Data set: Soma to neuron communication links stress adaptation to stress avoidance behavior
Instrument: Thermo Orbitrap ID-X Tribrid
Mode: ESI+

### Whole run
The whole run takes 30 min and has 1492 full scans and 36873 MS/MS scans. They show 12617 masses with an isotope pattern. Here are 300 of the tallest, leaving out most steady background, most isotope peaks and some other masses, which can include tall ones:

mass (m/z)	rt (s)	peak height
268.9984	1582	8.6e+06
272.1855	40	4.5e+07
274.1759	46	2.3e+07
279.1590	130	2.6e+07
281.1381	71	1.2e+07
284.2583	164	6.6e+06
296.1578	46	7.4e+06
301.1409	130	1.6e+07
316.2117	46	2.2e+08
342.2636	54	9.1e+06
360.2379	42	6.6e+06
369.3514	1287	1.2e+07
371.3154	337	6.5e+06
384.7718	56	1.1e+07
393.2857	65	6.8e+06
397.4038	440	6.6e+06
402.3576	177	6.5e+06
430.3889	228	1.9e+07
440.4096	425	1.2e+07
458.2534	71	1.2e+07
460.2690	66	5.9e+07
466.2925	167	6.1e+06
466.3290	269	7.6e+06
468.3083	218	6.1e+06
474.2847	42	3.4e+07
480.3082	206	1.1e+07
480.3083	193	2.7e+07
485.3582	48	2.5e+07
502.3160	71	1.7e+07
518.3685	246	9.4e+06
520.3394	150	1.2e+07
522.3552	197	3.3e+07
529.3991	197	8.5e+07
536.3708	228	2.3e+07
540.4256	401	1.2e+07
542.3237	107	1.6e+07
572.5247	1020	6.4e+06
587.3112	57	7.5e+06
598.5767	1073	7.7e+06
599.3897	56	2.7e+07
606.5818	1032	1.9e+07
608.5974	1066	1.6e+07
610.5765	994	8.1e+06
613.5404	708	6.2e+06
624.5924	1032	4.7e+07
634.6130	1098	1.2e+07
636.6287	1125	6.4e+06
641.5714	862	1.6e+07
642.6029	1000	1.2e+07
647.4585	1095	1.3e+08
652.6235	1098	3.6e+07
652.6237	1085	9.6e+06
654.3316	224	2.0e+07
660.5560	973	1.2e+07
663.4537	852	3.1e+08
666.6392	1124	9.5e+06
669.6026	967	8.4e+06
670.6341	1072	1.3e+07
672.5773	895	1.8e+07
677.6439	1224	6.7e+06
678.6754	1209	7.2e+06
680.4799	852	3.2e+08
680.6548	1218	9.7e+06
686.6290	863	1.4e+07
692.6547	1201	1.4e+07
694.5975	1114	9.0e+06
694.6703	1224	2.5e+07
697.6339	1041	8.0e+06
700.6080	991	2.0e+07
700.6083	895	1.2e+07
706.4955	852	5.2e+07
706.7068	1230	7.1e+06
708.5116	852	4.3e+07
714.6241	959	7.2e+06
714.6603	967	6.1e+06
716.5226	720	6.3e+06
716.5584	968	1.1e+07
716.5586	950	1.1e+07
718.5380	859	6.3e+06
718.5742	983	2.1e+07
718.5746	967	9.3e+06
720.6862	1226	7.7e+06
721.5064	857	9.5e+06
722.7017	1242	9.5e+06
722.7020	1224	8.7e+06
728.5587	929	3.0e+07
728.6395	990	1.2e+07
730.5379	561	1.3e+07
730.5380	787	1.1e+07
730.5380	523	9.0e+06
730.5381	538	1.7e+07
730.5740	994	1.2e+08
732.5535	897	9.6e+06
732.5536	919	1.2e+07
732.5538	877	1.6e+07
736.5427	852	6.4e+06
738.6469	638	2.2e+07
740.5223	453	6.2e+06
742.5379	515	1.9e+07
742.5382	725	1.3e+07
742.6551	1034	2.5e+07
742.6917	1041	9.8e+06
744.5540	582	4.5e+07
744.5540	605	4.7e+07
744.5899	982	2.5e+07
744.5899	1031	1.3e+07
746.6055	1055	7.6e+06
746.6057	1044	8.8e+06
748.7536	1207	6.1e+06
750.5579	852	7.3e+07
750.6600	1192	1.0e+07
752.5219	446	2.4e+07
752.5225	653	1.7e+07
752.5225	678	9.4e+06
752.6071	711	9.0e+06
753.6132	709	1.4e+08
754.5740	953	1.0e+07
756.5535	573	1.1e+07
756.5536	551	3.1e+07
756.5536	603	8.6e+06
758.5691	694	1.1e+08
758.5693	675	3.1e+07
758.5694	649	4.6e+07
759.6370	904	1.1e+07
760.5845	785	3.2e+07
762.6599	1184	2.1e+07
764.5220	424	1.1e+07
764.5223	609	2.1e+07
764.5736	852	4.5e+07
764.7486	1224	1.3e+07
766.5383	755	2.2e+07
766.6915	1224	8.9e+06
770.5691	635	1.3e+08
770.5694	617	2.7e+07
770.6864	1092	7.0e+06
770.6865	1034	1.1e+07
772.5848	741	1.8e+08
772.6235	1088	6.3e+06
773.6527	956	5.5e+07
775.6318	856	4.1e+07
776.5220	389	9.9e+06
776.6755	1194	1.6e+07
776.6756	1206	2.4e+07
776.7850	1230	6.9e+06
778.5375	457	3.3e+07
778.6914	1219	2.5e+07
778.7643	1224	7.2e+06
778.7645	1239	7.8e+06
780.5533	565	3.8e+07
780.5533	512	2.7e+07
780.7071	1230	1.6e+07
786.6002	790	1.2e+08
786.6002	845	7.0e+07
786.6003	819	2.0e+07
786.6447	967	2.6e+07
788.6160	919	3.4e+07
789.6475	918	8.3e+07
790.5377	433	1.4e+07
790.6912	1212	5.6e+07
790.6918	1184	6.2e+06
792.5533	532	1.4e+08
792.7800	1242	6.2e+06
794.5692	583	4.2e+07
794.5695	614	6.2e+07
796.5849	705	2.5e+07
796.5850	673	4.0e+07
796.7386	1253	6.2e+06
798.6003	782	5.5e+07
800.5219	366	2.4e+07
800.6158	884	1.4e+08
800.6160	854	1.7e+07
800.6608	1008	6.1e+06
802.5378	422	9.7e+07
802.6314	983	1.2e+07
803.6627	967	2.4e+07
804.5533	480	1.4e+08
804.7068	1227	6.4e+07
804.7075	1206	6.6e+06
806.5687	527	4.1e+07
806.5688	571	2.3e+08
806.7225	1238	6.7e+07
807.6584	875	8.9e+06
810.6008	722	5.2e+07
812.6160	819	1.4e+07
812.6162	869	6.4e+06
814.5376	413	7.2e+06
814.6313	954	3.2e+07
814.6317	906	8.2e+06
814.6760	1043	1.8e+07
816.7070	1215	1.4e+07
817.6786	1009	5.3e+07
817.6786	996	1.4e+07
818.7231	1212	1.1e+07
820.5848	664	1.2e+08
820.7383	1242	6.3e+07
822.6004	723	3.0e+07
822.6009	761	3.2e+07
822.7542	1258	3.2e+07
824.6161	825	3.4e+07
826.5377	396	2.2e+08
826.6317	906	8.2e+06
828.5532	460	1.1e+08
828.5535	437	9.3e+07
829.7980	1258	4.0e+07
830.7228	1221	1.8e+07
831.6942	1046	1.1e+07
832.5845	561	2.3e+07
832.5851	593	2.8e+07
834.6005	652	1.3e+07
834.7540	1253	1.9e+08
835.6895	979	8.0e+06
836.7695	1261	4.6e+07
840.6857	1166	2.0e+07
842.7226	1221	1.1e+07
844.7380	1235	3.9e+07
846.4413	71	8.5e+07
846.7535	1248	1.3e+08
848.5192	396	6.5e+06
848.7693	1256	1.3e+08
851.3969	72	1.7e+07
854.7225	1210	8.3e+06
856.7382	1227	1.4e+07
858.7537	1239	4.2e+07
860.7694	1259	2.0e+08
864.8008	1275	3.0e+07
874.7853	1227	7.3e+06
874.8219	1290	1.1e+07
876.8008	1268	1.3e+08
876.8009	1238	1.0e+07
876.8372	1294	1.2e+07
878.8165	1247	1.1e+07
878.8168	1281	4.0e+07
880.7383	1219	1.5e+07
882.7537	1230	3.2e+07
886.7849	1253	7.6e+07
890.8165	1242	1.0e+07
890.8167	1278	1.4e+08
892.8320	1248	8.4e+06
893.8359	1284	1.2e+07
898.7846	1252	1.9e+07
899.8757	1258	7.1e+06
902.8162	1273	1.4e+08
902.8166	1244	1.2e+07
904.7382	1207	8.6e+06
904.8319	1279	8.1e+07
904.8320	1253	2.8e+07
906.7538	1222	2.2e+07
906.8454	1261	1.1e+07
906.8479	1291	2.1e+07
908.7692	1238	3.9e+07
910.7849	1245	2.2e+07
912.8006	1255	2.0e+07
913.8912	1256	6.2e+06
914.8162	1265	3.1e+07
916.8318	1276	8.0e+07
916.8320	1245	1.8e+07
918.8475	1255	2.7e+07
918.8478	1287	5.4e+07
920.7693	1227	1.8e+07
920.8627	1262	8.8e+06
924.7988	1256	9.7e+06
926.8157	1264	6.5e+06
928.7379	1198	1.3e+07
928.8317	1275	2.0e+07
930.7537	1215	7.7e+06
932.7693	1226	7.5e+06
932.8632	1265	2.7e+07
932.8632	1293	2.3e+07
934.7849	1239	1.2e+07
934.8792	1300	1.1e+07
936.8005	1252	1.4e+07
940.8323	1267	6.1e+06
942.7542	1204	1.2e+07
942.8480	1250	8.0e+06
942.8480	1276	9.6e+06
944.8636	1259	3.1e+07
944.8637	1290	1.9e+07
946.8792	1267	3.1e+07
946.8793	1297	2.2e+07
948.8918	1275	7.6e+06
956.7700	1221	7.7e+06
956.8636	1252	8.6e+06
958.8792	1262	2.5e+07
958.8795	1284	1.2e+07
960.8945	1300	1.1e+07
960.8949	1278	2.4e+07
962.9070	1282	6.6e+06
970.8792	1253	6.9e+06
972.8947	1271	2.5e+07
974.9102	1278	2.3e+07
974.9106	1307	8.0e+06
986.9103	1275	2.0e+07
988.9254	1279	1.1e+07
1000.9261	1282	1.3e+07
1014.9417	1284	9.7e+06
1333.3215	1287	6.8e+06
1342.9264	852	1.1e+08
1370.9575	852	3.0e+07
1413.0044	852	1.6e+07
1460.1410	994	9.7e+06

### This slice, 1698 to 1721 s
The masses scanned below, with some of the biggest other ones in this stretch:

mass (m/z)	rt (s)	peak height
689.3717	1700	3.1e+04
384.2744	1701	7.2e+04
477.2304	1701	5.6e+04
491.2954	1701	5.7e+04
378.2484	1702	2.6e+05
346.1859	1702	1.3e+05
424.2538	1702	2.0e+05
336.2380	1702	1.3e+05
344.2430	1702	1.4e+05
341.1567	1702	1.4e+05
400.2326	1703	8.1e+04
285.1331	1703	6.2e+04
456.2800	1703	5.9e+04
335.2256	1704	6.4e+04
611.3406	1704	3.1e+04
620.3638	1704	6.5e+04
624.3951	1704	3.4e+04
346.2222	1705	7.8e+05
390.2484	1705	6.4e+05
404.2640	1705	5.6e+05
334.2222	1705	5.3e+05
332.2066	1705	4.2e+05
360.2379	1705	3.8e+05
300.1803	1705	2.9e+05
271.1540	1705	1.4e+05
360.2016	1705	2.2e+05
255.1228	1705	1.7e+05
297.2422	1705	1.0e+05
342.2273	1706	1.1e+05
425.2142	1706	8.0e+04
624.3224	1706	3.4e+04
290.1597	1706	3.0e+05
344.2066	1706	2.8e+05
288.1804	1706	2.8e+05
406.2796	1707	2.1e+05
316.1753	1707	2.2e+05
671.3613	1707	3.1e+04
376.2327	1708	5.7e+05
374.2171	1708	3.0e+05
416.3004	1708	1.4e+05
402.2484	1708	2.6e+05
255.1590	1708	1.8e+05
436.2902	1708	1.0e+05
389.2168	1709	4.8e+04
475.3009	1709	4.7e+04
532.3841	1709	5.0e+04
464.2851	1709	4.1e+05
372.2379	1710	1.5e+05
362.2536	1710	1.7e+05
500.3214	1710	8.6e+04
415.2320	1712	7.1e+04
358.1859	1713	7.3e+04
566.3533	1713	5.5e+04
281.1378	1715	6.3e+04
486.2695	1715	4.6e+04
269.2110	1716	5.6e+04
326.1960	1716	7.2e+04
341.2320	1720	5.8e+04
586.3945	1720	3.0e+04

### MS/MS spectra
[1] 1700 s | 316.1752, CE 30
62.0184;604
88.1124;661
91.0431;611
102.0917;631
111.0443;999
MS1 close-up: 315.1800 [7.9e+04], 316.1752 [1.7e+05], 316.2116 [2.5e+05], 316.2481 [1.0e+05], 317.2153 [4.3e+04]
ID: Composition C15H26NO6+; not identified further. This scan alone may not settle the call. The spectrum may be mixed.
Annotated peaks: 88.1124 = C5H14N+; 102.0917 = C5H12NO+; 111.0443 = C6H7O2+

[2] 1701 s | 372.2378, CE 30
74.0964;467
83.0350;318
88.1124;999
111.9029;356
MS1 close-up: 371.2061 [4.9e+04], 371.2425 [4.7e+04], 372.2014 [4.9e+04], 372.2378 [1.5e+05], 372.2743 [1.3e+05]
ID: Ion formula probably C19H34NO6+. The spectrum may be mixed.
Annotated peaks: 74.0964 = C4H12N+; 88.1124 = C5H14N+

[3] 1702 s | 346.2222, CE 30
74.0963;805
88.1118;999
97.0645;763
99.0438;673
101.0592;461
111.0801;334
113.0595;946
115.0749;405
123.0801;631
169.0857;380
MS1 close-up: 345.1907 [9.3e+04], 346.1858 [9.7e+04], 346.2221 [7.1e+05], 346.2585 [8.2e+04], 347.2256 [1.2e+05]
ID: Ion formula probably C17H32NO6+. This scan alone may not settle the call.
Annotated peaks: 74.0963 = C4H12N+; 88.1118 = C5H14N+; 97.0645 = C6H9O+; 99.0438 = C5H7O2+; 101.0592 = C5H9O2+; 111.0801 = C7H11O+; 113.0595 = C6H9O2+; 115.0749 = C6H11O2+; 123.0801 = C8H11O+; 169.0857 = C9H13O3+

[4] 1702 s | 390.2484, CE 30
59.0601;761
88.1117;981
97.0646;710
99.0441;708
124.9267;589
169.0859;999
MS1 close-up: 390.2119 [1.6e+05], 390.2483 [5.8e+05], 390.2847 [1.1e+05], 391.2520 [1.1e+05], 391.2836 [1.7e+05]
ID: Ion formula probably C19H36NO7+. This scan alone may not settle the call.
Annotated peaks: 88.1117 = C5H14N+; 97.0646 = C6H9O+; 99.0441 = C5H7O2+; 169.0859 = C9H13O3+

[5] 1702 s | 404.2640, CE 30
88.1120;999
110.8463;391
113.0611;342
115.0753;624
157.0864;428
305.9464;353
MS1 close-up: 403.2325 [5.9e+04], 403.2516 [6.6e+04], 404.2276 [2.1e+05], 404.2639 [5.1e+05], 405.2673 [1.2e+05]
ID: Ion formula probably C20H38NO7+. This scan alone may not settle the call.
Annotated peaks: 88.1120 = C5H14N+; 115.0753 = C6H11O2+; 157.0864 = C8H13O3+

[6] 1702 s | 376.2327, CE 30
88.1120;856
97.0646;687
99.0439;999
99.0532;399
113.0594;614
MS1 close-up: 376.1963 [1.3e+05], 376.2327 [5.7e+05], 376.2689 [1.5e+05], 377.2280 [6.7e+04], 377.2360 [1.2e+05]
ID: Ion formula probably C18H34NO7+. This scan alone may not settle the call.
Annotated peaks: 88.1120 = C5H14N+; 97.0646 = C6H9O+; 99.0439 = C5H7O2+; 113.0594 = C6H9O2+

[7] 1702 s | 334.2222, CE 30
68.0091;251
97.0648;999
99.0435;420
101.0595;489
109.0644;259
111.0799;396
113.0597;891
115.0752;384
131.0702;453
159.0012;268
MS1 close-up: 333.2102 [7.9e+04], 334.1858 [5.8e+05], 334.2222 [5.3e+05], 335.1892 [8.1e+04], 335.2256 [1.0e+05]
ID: Likely formula C16H28O6 ([M+NH4]+, ion C16H32NO6+). The spectrum may be mixed.
Annotated peaks: 97.0648 = C6H9O+; 99.0435 = C5H7O2+; 101.0595 = C5H9O2+; 109.0644 = C7H9O+; 111.0799 = C7H11O+; 113.0597 = C6H9O2+; 115.0752 = C6H11O2+; 131.0702 = C6H11O3+

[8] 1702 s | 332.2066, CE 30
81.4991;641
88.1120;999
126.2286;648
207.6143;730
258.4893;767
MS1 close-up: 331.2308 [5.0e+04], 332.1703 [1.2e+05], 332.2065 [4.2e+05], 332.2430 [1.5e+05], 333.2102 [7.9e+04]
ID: Composition C16H30NO6+; not identified further. This scan alone may not settle the call. Some main peaks are unassigned, so the spectrum may be mixed.

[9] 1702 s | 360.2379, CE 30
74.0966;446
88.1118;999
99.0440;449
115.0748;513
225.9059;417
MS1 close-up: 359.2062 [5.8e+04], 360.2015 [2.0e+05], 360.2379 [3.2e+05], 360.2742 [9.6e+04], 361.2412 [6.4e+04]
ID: Composition C18H34NO6+; not identified further.
Annotated peaks: 74.0966 = C4H12N+; 88.1118 = C5H14N+; 99.0440 = C5H7O2+; 115.0748 = C6H11O2+

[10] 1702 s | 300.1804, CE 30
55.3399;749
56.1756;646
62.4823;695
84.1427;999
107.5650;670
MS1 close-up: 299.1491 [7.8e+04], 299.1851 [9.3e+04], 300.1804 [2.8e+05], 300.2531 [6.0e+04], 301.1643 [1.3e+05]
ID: Ion formula probably C15H26NO5+. This ion alone may not settle the call. Some main peaks are unassigned, so the spectrum may be mixed.

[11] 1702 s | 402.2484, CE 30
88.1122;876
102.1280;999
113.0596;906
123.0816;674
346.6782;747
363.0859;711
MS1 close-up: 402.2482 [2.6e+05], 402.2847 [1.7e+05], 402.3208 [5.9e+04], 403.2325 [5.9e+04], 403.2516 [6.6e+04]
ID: Ion formula probably C20H36NO7+. This scan alone may not settle the call. The spectrum may be mixed.
Annotated peaks: 88.1122 = C5H14N+; 102.1280 = C6H16N+; 113.0596 = C6H9O2+

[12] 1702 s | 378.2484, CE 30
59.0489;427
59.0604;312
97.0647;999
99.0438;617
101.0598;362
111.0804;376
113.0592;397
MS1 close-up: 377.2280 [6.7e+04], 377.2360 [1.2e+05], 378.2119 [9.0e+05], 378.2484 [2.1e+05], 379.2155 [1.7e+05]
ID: Ion formula probably C18H36NO7+. The spectrum may be mixed.
Annotated peaks: 59.0489 = C3H7O+; 97.0647 = C6H9O+; 99.0438 = C5H7O2+; 101.0598 = C5H9O2+; 111.0804 = C7H11O+; 113.0592 = C6H9O2+

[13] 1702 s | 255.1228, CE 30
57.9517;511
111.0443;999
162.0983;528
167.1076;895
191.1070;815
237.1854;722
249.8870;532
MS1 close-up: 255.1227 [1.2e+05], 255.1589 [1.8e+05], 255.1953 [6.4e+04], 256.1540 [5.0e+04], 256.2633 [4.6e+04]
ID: Ion formula probably C13H19O5+. This scan alone may not settle the call. The spectrum may be mixed.

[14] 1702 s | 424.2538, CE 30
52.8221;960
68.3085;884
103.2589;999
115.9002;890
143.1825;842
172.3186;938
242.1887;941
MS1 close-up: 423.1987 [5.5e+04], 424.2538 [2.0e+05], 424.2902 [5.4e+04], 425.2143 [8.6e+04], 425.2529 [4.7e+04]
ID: Ion formula probably C19H38NO9+. This ion alone may not settle the call. Some main peaks are unassigned, so the spectrum may be mixed.

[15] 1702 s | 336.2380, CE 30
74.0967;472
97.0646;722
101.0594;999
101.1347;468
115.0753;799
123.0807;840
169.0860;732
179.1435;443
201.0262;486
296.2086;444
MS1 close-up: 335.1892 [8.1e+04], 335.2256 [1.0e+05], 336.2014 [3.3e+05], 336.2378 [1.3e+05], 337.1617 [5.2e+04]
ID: Composition C16H34NO6+; not identified further.
Annotated peaks: 97.0646 = C6H9O+; 101.0594 = C5H9O2+; 115.0753 = C6H11O2+; 123.0807 = C8H11O+; 169.0860 = C9H13O3+; 179.1435 = C12H19O+

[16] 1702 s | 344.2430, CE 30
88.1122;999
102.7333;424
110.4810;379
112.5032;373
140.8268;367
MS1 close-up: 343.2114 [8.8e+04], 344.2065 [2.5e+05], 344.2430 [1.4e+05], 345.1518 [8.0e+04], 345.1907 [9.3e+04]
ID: Ion formula probably C18H34NO5+. This scan alone may not settle the call. Some main peaks are unassigned, so the spectrum may be mixed. The spectrum may be mixed.

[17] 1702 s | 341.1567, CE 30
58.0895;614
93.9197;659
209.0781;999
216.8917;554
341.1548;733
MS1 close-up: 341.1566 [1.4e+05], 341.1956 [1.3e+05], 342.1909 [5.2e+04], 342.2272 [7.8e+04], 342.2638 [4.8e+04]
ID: Composition C15H26NaO7+; not identified further. This ion alone may not settle the call. Some main peaks are unassigned, so the spectrum may be mixed. The spectrum may be mixed.

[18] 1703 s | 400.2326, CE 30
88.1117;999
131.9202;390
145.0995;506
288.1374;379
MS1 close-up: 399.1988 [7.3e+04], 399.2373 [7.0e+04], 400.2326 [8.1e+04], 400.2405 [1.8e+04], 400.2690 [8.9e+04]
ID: Ion formula probably C20H34NO7+. This scan alone may not settle the call. The spectrum may be mixed.

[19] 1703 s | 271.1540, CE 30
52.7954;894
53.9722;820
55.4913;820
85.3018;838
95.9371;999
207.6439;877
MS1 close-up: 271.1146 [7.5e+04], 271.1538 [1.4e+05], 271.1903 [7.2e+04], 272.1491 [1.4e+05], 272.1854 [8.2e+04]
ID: Ion formula probably C14H23O5+. This scan alone may not settle the call. Some main peaks are unassigned, so the spectrum may be mixed. The spectrum may be mixed.

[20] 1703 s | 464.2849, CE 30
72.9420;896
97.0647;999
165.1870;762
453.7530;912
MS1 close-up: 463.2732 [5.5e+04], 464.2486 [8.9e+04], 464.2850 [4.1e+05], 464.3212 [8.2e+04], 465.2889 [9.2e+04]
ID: Ion formula probably C22H42NO9+. This ion alone may not settle the call. Some main peaks are unassigned, so the spectrum may be mixed.

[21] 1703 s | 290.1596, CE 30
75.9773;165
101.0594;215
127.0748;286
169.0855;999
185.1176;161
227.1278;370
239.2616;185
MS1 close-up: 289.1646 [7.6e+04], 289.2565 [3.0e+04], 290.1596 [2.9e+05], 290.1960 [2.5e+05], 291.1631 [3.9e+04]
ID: Likely formula C13H20O6 ([M+NH4]+, ion C13H24NO6+).
Annotated peaks: 101.0594 = C5H9O2+; 127.0748 = C7H11O2+; 169.0855 = C9H13O3+; 185.1176 = C10H17O3+; 227.1278 = C12H19O4+

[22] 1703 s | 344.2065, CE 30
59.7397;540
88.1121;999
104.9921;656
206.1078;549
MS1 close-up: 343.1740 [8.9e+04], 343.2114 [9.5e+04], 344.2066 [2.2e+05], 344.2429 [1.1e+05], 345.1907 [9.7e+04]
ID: Ion formula probably C17H30NO6+. This scan alone may not settle the call. Some main peaks are unassigned, so the spectrum may be mixed.

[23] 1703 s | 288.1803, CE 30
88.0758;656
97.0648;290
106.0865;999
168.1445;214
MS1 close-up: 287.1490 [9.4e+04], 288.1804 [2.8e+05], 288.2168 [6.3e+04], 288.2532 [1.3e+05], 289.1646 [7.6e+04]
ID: Composition C14H26NO5+; not identified further.
Annotated peaks: 88.0758 = C4H10NO+; 97.0648 = C6H9O+; 106.0865 = C4H12NO2+

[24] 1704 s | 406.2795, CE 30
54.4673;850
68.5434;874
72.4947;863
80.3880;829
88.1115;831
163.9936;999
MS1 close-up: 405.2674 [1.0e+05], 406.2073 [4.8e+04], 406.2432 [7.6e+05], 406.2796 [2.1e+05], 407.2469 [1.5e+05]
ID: Ion formula probably C20H40NO7+. This scan alone may not settle the call. Some main peaks are unassigned, so the spectrum may be mixed. The spectrum may be mixed.

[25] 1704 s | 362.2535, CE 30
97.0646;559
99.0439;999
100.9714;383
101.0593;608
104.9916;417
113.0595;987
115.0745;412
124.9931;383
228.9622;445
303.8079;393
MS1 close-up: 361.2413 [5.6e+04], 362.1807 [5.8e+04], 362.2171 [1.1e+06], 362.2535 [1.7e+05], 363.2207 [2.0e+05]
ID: Ion formula probably C18H36NO6+. This scan alone may not settle the call. The spectrum may be mixed.
Annotated peaks: 97.0646 = C6H9O+; 99.0439 = C5H7O2+; 101.0593 = C5H9O2+; 113.0595 = C6H9O2+; 115.0745 = C6H11O2+

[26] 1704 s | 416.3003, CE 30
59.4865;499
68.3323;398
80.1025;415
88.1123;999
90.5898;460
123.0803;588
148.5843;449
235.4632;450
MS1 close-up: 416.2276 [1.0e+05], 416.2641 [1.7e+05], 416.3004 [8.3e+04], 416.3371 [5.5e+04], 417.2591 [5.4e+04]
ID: Ion formula probably C22H42NO6+. This scan alone may not settle the call. Some main peaks are unassigned, so the spectrum may be mixed. The spectrum may be mixed.

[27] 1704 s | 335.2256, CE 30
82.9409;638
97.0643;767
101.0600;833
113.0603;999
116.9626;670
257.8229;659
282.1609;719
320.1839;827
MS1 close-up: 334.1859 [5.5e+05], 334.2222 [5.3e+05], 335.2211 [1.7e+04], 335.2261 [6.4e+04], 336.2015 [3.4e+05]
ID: Composition C16H32NO6+; not identified further. The selected precursor is its M+1 isotope peak. The spectrum may be mixed.

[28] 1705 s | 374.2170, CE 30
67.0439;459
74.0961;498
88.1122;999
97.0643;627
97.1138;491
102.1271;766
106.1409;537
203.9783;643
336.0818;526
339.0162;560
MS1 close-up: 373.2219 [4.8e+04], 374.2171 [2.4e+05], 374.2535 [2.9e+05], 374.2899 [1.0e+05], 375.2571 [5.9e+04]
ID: Ion formula probably C18H32NO7+. This scan alone may not settle the call. Some main peaks are unassigned, so the spectrum may be mixed. The spectrum may be mixed.

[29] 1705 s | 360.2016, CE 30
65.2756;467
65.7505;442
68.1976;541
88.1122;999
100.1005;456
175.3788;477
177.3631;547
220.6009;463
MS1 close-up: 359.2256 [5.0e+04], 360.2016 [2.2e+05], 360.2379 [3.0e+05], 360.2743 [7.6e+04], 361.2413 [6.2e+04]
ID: Ion formula probably C17H30NO7+. This scan alone may not settle the call. Some main peaks are unassigned, so the spectrum may be mixed. The spectrum may be mixed.

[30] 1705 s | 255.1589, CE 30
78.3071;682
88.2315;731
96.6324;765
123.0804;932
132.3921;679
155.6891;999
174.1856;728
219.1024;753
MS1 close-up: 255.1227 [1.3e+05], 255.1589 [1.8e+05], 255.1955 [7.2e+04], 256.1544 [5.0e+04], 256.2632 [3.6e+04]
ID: Ion formula probably C14H23O4+. This scan alone may not settle the call. Some main peaks are unassigned, so the spectrum may be mixed. The spectrum may be mixed.

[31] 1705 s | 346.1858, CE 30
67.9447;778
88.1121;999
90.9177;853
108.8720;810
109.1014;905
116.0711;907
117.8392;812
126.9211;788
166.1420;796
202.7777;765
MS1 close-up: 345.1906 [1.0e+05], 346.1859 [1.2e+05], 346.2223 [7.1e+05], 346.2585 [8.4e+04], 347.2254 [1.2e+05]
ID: Ion formula probably C16H28NO7+. This scan alone may not settle the call. Some main peaks are unassigned, so the spectrum may be mixed. The spectrum may be mixed.

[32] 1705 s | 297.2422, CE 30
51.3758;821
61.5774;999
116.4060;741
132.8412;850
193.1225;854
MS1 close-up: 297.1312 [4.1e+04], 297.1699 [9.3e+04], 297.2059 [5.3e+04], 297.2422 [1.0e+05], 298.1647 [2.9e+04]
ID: Composition C18H33O3+; not identified further. This scan alone may not settle the call. Some main peaks are unassigned, so the spectrum may be mixed. The spectrum may be mixed.

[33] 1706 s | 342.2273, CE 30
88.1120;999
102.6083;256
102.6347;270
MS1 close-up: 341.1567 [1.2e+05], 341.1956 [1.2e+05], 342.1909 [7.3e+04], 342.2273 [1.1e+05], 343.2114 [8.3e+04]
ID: Ion formula probably C18H32NO5+. This ion alone may not settle the call. The spectrum may be mixed.
Annotated peaks: 88.1120 = C5H14N+

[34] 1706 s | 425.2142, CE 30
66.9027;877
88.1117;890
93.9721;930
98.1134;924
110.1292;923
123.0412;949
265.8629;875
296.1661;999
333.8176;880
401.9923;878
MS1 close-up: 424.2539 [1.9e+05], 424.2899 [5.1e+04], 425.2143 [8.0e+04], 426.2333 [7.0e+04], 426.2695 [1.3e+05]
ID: Ion formula probably C20H34NaO8+. This ion alone may not settle the call. Some main peaks are unassigned, so the spectrum may be mixed. The spectrum may be mixed.

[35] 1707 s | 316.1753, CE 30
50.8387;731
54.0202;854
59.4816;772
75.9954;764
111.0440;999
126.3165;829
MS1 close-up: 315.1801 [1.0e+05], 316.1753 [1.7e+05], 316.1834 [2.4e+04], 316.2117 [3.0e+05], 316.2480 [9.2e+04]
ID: Ion formula probably C15H26NO6+. This scan alone may not settle the call. Some main peaks are unassigned, so the spectrum may be mixed. The spectrum may be mixed.

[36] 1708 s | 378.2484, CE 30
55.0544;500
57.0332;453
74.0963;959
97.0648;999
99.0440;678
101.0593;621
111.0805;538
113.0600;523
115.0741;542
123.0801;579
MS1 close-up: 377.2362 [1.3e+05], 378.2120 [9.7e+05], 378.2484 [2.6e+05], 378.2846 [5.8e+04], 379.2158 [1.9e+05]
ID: Composition C18H36NO7+; not identified further.
Annotated peaks: 55.0544 = C4H7+; 57.0332 = C3H5O+; 97.0648 = C6H9O+; 99.0440 = C5H7O2+; 101.0593 = C5H9O2+; 111.0805 = C7H11O+; 113.0600 = C6H9O2+; 123.0801 = C8H11O+

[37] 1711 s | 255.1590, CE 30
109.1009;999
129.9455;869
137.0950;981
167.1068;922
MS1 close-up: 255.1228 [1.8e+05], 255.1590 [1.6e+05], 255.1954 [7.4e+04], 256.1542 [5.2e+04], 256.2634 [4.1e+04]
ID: Composition C14H23O4+; not identified further.
Chance of each structure for C14H22O4 [M+H]+: oxolan-2-yloxymethyl (2Z)-cyclooct-2-ene-1-carboxylate, O=C(OCOC1CCCO1)C1C=CCCCCC1 (0.10); not listed (0.90)
Annotated peaks: 109.1009 = C8H13+; 137.0950 = C9H13O+; 167.1068 = C10H15O2+

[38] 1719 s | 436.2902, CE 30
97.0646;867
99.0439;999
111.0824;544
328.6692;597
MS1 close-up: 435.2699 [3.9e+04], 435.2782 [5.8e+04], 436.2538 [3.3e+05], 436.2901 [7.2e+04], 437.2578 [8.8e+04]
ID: Likely formula C21H38O8 ([M+NH4]+, ion C21H42NO8+). The spectrum may be mixed.
Chance of each structure for C21H38O8 [M+NH4]+: erythronolide A, CCC1OC(=O)C(C)C(O)C(C)C(O)C(C)(O)CC(C)C(=O)C(C)C(O)C1(C)O (0.44); not listed (0.56)
Annotated peaks: 97.0646 = C6H9O+; 99.0439 = C5H7O2+

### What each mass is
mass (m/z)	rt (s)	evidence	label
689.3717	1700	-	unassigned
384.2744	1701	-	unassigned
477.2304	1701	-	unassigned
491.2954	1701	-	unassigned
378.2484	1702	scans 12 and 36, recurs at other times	tentatively C18H36NO7+ (the spectrum may be mixed) (perhaps background, or a peak's tail)
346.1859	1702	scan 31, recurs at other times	tentatively C16H28NO7+ (the spectrum may be mixed) (perhaps background, or a peak's tail)
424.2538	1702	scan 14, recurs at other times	tentatively C19H38NO9+ (the spectrum may be mixed) (perhaps background, or a peak's tail)
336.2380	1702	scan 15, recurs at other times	C16H34NO6+ (perhaps background, or a peak's tail)
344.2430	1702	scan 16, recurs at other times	tentatively C18H34NO5+ (the spectrum may be mixed) (perhaps background, or a peak's tail)
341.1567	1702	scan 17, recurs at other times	probably C15H26NaO7+ (the spectrum may be mixed) (perhaps background, or a peak's tail)
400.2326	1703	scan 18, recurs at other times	tentatively C20H34NO7+ (the spectrum may be mixed) (perhaps background, or a peak's tail)
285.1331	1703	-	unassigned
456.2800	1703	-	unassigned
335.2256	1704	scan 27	perhaps an isotope peak of C16H32NO6+
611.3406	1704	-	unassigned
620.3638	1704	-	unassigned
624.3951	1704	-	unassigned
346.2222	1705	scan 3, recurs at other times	tentatively C17H32NO6+ (perhaps background, or a peak's tail)
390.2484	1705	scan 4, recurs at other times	tentatively C19H36NO7+ (perhaps background, or a peak's tail)
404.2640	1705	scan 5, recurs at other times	tentatively C20H38NO7+ (perhaps background, or a peak's tail)
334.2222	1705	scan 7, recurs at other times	probably C16H28O6 [M+NH4]+ (the spectrum may be mixed) (perhaps background, or a peak's tail)
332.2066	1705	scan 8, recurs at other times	probably C16H30NO6+ (the spectrum may be mixed) (perhaps background, or a peak's tail)
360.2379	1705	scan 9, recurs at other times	C18H34NO6+ (perhaps background, or a peak's tail)
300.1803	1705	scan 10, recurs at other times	tentatively C15H26NO5+ (the spectrum may be mixed) (perhaps background, or a peak's tail)
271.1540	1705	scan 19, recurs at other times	tentatively C14H23O5+ (the spectrum may be mixed) (perhaps background, or a peak's tail)
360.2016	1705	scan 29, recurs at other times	tentatively C17H30NO7+ (the spectrum may be mixed) (perhaps background, or a peak's tail)
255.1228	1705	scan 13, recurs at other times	tentatively C13H19O5+ (the spectrum may be mixed) (perhaps background, or a peak's tail)
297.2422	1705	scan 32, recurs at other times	probably C18H33O3+ (the spectrum may be mixed) (perhaps background, or a peak's tail)
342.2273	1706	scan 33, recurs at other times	tentatively C18H32NO5+ (the spectrum may be mixed) (perhaps background, or a peak's tail)
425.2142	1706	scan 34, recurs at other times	tentatively C20H34NaO8+ (the spectrum may be mixed) (perhaps background, or a peak's tail)
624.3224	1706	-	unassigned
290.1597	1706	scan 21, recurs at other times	probably C13H20O6 [M+NH4]+ (perhaps background, or a peak's tail)
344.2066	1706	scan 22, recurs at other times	tentatively C17H30NO6+ (the spectrum may be mixed) (perhaps background, or a peak's tail)
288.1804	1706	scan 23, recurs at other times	C14H26NO5+ (perhaps background, or a peak's tail)
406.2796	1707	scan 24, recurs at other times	tentatively C20H40NO7+ (the spectrum may be mixed) (perhaps background, or a peak's tail)
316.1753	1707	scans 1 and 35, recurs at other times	probably C15H26NO6+ (the spectrum may be mixed) (perhaps background, or a peak's tail)
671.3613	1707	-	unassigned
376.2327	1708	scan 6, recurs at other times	tentatively C18H34NO7+ (perhaps background, or a peak's tail)
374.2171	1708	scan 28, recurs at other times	tentatively C18H32NO7+ (the spectrum may be mixed) (perhaps background, or a peak's tail)
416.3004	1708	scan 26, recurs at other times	tentatively C22H42NO6+ (the spectrum may be mixed) (perhaps background, or a peak's tail)
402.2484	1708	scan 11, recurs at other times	tentatively C20H36NO7+ (the spectrum may be mixed) (perhaps background, or a peak's tail)
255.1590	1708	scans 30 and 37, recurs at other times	tentatively C14H23O4+ (the spectrum may be mixed) (perhaps background, or a peak's tail)
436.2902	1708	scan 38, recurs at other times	probably C21H38O8 [M+NH4]+ (the spectrum may be mixed) (perhaps background, or a peak's tail)
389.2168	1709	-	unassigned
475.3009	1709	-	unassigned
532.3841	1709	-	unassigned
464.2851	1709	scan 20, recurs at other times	tentatively C22H42NO9+ (the spectrum may be mixed) (perhaps background, or a peak's tail)
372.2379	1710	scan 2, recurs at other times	tentatively C19H34NO6+ (the spectrum may be mixed) (perhaps background, or a peak's tail)
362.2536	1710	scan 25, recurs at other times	tentatively C18H36NO6+ (the spectrum may be mixed) (perhaps background, or a peak's tail)
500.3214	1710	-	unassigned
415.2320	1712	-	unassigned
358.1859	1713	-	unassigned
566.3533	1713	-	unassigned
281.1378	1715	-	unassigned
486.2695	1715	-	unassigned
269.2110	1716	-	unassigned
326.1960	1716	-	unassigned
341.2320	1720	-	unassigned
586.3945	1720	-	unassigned